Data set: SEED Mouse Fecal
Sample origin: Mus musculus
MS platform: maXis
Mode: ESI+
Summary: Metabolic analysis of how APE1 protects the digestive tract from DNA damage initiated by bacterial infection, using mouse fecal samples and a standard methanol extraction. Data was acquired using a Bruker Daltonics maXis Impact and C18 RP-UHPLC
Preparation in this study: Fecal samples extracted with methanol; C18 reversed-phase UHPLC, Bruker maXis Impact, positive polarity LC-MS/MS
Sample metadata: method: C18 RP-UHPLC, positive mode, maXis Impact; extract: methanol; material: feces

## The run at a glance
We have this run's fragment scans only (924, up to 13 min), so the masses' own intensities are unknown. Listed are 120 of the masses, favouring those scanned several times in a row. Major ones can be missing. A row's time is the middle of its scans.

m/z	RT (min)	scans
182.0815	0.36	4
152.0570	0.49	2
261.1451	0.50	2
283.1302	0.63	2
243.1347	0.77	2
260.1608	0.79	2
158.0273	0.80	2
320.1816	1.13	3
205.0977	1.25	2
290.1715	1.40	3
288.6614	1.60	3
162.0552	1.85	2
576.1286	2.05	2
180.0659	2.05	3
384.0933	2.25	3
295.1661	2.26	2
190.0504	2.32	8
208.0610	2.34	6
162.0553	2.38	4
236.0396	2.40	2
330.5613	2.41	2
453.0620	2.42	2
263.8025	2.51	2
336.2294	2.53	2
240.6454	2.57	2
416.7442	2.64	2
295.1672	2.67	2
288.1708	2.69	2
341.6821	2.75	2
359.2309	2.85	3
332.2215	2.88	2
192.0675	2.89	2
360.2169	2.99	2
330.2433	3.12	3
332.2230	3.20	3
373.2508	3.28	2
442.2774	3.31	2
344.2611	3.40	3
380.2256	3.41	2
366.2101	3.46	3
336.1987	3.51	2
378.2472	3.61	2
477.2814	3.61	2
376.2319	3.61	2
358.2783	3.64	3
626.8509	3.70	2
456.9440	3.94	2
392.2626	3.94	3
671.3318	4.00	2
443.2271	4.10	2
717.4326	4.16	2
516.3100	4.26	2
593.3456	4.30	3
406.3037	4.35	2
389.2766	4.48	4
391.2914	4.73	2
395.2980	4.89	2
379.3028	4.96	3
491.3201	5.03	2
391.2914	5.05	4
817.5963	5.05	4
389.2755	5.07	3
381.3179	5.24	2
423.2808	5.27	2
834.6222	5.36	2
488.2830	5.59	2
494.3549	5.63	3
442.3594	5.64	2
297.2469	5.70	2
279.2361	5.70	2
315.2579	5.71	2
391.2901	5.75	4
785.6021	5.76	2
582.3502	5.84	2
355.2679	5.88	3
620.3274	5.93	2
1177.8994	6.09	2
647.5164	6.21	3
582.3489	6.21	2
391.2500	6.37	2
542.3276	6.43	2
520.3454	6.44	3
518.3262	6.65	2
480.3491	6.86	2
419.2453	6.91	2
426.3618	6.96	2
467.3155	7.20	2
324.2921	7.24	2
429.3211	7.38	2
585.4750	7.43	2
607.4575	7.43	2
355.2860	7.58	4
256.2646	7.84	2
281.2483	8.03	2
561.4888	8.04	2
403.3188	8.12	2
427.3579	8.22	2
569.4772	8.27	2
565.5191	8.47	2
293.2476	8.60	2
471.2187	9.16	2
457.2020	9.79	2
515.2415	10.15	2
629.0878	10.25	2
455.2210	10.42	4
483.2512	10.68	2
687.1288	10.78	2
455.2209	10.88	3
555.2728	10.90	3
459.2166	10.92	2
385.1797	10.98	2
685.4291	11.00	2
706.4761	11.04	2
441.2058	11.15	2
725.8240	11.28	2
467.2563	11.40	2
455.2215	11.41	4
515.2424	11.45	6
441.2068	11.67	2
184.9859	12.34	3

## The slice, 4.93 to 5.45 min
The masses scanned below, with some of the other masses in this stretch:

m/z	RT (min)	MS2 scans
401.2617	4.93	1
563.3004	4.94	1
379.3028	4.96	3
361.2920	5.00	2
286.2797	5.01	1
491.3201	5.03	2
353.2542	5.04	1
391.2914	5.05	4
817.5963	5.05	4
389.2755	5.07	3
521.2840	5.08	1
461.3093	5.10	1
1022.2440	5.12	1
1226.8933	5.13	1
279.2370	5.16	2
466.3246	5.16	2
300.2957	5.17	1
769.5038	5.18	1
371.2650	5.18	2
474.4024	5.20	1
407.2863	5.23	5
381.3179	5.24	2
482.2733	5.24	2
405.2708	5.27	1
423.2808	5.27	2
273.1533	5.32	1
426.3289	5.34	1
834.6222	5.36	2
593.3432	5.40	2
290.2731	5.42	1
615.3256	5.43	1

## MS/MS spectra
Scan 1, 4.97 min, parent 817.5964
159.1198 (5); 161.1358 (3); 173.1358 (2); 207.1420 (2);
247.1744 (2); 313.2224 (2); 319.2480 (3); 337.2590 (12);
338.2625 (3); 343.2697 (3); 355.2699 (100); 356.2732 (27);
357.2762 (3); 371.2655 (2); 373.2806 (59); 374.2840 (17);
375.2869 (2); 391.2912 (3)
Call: Ion formula C48H81O10+; adduct and structure open. A better scan would help confirm this. Much of the strong signal is not assigned to this ion.

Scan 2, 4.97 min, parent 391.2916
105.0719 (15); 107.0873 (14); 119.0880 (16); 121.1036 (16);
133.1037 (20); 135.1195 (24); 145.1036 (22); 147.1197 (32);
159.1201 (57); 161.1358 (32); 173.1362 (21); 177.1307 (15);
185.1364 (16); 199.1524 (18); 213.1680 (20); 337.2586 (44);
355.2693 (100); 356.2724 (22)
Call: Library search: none. Candidate ion formulas, none certain: C21H43O4S+, score 0.21. Precursor loses 2 H2O to 355.2693, 3 H2O to 337.2586. Fragments with one fitting formula: 121.1036 C9H13+, 107.0873 C8H11+.

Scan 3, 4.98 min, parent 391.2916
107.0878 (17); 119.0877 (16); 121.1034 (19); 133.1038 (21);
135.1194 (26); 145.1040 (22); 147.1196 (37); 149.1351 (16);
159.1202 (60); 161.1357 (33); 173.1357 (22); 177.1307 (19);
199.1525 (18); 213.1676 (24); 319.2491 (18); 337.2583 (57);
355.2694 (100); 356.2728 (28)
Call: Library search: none. Candidate ion formulas, none certain: C21H43O4S+, score 0.18. Precursor loses 2 H2O to 355.2694, 3 H2O to 337.2583. Fragments with one fitting formula: 149.1351 C11H17+, 121.1034 C9H13+, 107.0878 C8H11+.

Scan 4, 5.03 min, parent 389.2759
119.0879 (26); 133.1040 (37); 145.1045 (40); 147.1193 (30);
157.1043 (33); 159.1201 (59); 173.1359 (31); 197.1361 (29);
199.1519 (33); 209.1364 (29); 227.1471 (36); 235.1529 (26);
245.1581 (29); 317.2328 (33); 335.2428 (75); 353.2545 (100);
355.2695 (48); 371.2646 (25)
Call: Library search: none. Candidate ion formulas, none certain: C21H41O4S+, score 0.21. Precursor loses H2O to 371.2646, 2 H2O to 353.2545, 3 H2O to 335.2428.

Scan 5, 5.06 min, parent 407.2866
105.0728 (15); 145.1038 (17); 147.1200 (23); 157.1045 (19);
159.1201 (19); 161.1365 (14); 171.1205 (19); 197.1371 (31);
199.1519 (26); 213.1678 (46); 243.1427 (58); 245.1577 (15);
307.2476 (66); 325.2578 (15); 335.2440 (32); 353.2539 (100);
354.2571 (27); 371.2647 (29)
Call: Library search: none. Candidate ion formulas, none certain: C21H43O5S+, score 0.09. Precursor loses 2 H2O to 371.2647, 3 H2O to 353.2539.

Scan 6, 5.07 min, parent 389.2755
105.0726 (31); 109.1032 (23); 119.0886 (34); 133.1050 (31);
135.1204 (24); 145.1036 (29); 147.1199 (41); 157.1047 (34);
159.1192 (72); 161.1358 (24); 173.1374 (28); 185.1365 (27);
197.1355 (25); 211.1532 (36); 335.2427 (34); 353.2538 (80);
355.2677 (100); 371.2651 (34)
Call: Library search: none. Candidate ion formulas, none certain: C21H41O4S+, score 0.23. Precursor loses H2O to 371.2651, 2 H2O to 353.2538, 3 H2O to 335.2427. Fragments with one fitting formula: 109.1032 C8H13+.

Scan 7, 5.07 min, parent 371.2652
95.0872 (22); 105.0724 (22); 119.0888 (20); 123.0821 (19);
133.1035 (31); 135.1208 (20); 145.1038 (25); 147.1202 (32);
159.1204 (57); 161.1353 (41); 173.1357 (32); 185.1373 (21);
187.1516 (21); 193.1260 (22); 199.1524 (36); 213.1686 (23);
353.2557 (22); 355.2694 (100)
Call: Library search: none. Candidate ion formulas, none certain: C21H39O3S+, score 0.20. Precursor loses H2O to 353.2557. Fragments with one fitting formula: 95.0872 C7H11+.

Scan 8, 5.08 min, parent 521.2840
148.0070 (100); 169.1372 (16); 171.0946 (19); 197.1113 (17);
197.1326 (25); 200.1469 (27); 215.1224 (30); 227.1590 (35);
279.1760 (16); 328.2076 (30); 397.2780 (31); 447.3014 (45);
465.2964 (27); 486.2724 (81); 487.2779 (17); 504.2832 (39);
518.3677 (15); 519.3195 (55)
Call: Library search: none. Formula: undetermined.

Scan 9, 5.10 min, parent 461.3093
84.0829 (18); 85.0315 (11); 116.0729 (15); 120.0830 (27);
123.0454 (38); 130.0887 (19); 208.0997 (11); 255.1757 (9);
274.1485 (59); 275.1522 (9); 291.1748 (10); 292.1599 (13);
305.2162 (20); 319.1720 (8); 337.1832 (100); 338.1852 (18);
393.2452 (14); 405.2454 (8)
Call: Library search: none. Formula: undetermined. Precursor loses C5H8 to 393.2452. Fragments with one fitting formula: 130.0887 C6H12NO2+, 116.0729 C5H10NO2+, 84.0829 C5H10N+.

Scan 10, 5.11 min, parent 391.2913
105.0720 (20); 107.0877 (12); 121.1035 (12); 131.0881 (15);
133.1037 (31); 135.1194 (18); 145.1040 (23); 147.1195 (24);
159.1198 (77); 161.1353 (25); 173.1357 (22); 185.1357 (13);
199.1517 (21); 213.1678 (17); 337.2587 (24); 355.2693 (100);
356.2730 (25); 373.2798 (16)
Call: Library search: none. Candidate ion formulas, none certain: C21H43O4S+, score 0.20. Precursor loses H2O to 373.2798, 2 H2O to 355.2693, 3 H2O to 337.2587. Fragments with one fitting formula: 121.1035 C9H13+, 107.0877 C8H11+.

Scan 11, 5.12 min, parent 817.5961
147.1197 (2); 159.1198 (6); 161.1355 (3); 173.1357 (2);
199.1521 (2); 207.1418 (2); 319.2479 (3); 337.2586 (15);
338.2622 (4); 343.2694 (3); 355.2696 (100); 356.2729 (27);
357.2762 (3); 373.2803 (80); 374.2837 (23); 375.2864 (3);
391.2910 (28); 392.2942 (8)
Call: Ion formula probably C48H81O10+. A better scan would help confirm this. Much of the strong signal is not assigned to this ion.

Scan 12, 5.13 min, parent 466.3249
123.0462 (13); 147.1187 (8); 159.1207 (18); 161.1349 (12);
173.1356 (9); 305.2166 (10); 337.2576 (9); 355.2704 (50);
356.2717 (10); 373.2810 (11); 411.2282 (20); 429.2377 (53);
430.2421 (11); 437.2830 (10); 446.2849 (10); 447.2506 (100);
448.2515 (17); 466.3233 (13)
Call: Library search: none. Formula: undetermined.

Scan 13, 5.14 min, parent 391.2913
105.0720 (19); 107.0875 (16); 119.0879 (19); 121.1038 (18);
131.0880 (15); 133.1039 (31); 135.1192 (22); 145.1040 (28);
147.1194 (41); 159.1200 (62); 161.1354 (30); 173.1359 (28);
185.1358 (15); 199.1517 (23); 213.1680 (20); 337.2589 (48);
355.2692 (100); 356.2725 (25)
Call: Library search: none. Candidate ion formulas, none certain: C21H43O4S+, score 0.22. Precursor loses 2 H2O to 355.2692, 3 H2O to 337.2589. Fragments with one fitting formula: 135.1192 C10H15+, 107.0875 C8H11+.

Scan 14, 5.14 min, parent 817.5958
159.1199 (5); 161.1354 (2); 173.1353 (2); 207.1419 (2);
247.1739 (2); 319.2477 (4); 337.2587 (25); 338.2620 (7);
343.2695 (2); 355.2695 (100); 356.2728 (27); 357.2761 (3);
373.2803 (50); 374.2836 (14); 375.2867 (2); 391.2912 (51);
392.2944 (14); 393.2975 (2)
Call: Ion formula probably C48H81O10+. A better scan would help confirm this. Much of the strong signal is not assigned to this ion.

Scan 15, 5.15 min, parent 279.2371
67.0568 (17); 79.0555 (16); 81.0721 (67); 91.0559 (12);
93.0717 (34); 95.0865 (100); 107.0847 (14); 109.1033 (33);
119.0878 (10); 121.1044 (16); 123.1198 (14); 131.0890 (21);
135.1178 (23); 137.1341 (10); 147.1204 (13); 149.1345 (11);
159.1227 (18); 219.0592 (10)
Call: Probably FA 18:3, C18H30O2, as [M+H]+. Confidence 0.79.
Annotated peaks: 79.0555 C6H7+; 81.0721 C6H9+; 91.0559 C7H7+; 93.0717 C7H9+; 95.0865 C7H11+; 107.0847 C8H11+; 109.1033 C8H13+; 119.0878 C9H11+; 135.1178 C10H15+; 137.1341 C10H17+; 149.1345 C11H17+

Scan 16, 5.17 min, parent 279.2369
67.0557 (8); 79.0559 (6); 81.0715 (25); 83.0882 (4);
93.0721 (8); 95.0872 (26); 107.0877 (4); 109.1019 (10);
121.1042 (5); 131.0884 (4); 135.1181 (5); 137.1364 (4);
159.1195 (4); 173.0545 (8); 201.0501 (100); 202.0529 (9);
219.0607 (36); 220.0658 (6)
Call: Ion formula C18H31O2+; adduct and structure open. Much of the strong signal is not assigned to this ion.

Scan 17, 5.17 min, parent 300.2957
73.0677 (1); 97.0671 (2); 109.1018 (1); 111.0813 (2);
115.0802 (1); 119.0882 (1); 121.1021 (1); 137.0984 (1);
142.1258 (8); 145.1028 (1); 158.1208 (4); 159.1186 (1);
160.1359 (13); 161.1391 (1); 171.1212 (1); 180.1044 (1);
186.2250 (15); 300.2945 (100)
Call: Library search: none. Formula: undetermined. Fragments with one fitting formula: 97.0671 C6H9O+.

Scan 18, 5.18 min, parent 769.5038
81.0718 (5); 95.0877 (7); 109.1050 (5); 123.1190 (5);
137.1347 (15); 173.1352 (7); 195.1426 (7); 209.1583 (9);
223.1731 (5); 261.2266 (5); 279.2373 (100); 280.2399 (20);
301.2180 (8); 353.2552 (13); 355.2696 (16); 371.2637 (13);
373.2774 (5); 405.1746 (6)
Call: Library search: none. Formula: undetermined. Fragments with one fitting formula: 137.1347 C10H17+, 95.0877 C7H11+, 81.0718 C6H9+.

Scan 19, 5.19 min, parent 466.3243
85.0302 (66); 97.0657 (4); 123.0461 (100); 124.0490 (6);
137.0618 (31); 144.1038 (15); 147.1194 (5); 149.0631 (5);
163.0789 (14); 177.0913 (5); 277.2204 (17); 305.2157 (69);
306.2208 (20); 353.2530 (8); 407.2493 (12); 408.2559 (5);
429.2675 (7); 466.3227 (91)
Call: Ion formula probably C26H44NO6+. A better scan would help confirm this. Confidence 0.75.
Annotated peaks: 85.0302 C4H5O2+; 97.0657 C6H9O+; 123.0461 C7H7O2+; 137.0618 C8H9O2+; 144.1038 C7H14NO2+; 147.1194 C11H15+; 177.0913 C11H13O2+; 277.2204 C18H29O2+; 305.2157 C19H29O3+; 353.2530 C24H33O2+; 407.2493 C23H35O6+; 466.3227 C26H44NO6+ (precursor)

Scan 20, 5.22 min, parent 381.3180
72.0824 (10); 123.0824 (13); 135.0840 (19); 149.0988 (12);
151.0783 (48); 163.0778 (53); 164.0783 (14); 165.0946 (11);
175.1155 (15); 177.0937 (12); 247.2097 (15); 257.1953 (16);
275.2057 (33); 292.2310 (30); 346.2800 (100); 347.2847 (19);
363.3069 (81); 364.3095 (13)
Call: Ion formula probably C22H41N2O3+.

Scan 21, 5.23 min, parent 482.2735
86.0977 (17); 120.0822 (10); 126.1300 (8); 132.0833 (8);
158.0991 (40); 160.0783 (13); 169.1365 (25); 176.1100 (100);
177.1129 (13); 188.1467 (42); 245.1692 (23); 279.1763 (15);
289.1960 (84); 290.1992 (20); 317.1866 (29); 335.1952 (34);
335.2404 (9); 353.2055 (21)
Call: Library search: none. Formula: undetermined. Fragments with one fitting formula: 126.1300 C8H16N+, 86.0977 C5H12N+.

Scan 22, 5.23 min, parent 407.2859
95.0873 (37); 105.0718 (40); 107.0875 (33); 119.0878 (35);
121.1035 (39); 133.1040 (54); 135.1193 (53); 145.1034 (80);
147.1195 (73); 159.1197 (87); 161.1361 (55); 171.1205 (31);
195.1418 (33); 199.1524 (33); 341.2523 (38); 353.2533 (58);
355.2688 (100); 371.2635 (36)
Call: Ion formula C24H39O5+; adduct and structure open. Much of the strong signal is not assigned to this ion.

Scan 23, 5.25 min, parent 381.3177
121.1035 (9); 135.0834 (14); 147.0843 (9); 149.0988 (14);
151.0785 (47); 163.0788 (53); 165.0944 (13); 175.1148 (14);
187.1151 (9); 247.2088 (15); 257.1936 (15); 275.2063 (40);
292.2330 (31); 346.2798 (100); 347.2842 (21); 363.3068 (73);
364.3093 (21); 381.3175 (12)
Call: Ion formula probably C22H41N2O3+.

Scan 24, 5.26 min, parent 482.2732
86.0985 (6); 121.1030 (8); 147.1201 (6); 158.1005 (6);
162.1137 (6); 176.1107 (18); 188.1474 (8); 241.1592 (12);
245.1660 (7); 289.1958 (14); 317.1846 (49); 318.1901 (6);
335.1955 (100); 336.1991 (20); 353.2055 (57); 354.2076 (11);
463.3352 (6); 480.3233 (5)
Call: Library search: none. Formula: undetermined. Fragments with one fitting formula: 121.1030 C9H13+, 86.0985 C5H12N+.

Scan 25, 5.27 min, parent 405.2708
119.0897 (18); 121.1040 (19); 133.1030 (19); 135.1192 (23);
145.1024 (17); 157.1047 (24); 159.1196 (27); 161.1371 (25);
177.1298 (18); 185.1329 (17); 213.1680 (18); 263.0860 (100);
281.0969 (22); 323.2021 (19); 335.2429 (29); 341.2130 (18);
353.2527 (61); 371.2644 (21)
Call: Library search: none. Formula: undetermined. Fragments with one fitting formula: 135.1192 C10H15+.

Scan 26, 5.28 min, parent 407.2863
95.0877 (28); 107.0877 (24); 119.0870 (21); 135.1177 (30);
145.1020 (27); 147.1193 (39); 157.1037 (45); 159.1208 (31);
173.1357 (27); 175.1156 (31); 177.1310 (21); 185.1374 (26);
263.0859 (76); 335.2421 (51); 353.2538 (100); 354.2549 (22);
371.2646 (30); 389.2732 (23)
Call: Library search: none. Formula: undetermined. Precursor loses H2O to 389.2732, 2 H2O to 371.2646, 3 H2O to 353.2538. Fragments with one fitting formula: 107.0877 C8H11+, 95.0877 C7H11+.

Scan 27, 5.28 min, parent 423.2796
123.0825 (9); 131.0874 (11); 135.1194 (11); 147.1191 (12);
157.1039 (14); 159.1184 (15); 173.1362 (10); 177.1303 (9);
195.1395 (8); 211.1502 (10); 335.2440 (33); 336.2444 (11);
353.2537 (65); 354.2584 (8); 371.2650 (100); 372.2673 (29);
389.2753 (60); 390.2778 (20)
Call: Likely formula C24H38O6 ([M+H]+, ion C24H39O6+). Much of the strong signal is not assigned to this ion.

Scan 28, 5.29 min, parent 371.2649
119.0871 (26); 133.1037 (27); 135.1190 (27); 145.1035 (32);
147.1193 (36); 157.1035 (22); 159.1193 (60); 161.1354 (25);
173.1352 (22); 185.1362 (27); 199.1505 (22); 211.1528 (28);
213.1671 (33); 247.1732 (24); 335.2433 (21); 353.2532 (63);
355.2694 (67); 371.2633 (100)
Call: Ion formula probably C24H35O3+. Confidence 0.80.
Annotated peaks: 119.0871 C9H11+; 133.1037 C10H13+; 135.1190 C10H15+; 145.1035 C11H13+; 147.1193 C11H15+; 157.1035 C12H13+; 159.1193 C12H15+; 173.1352 C13H17+; 199.1505 C15H19+; 213.1671 C16H21+; 247.1732 C16H23O2+; 353.2532 C24H33O2+; 371.2633 C24H35O3+ (precursor)

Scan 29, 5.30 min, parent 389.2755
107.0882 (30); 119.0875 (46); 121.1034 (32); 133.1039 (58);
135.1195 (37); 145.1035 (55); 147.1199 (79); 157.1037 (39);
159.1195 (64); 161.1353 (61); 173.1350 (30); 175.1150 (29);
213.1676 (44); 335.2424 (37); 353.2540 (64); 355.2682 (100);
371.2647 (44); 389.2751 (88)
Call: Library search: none. Formula: undetermined. Precursor loses H2O to 371.2647, 2 H2O to 353.2540, 3 H2O to 335.2424. Fragments with one fitting formula: 121.1034 C9H13+.

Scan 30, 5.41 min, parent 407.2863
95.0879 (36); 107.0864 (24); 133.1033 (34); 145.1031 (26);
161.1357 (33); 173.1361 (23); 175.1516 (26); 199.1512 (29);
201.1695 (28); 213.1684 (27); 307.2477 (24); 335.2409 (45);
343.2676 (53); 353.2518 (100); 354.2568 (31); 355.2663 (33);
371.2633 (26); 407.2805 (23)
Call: Ion formula C24H39O5+; adduct and structure open. Confidence 0.95. Class: Steroids and steroid derivatives. A better scan would help confirm this.
Possible structures for C24H38O5 [M+H]+ (probability): 3-alpha-7-beta-12-keto, CC(CCC(=O)O)C1CCC2C3C(O)CC4CC(O)CCC4(C)C3CC(=O)C12C, p=0.06; 2beta,3beta-Dihydroxy-6-oxo-5alpha-cholan-24-oic Acid, CC(CCC(=O)O)C1CCC2C3CC(=O)C4CC(O)C(O)CC4(C)C3CCC12C, p=0.04; 7-Ketodeoxycholic acid, CC(CCC(=O)O)C1CCC2C3C(=O)CC4CC(O)CCC4(C)C3CC(O)C12C, p=0.04; something else, p=0.86
Annotated peaks: 107.0864 C8H11+; 133.1033 C10H13+; 145.1031 C11H13+; 199.1512 C15H19+; 307.2477 C16H35O5+; 335.2409 C24H31O+; 343.2676 C23H35O2+; 353.2518 C24H33O2+; 371.2633 C24H35O3+; 407.2805 C24H39O5+ (precursor)

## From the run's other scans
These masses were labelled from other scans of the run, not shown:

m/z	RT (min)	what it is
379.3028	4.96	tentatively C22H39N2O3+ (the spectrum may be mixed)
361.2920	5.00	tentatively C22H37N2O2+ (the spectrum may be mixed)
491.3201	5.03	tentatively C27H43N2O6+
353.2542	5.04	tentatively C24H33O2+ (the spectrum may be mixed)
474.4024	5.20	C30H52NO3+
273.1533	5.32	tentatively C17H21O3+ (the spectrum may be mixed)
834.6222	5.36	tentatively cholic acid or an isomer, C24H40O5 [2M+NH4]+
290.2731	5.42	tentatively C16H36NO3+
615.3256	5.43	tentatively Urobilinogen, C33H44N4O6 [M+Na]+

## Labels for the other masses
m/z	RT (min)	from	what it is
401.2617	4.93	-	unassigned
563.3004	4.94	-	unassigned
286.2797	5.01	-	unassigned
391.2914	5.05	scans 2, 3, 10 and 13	unassigned
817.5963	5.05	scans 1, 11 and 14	probably C48H81O10+ (the spectrum may be mixed)
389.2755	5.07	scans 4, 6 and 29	unassigned
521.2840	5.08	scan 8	unassigned
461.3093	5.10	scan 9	unassigned
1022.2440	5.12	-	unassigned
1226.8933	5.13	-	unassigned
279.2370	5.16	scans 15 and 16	likely FA 18:3, C18H30O2 [M+H]+
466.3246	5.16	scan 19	tentatively C26H44NO6+
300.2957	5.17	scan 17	unassigned
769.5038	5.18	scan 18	unassigned
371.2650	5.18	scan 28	tentatively C24H35O3+
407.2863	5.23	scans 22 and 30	probably C24H39O5+ (the spectrum may be mixed)
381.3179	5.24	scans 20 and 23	tentatively C22H41N2O3+
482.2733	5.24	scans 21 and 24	unassigned
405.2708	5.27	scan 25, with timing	probably [M+H-H2O]+ of the molecule that gives 423.2808 (C24H38O6)
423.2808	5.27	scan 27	probably C24H38O6 [M+H]+ (the spectrum may be mixed)
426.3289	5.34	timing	probably [M+NH4]+ of the molecule that gives 834.6222 (tentatively cholic acid or an isomer)
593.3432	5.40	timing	probably [M+H]+ of the molecule that gives 615.3256 (tentatively Urobilinogen)

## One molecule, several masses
- At 5.27 min, 2 masses probably come from one molecule, C24H38O6: 423.2808 [M+H]+ and 405.2708 [M+H-H2O]+.
- At 5.36 min, 2 masses probably come from one molecule, tentatively cholic acid or an isomer (C24H40O5): 834.6222 [2M+NH4]+ and 426.3289 [M+NH4]+.
- At 5.43 min, 2 masses probably come from one molecule, tentatively Urobilinogen (C33H44N4O6): 615.3256 [M+Na]+ and 593.3432 [M+H]+.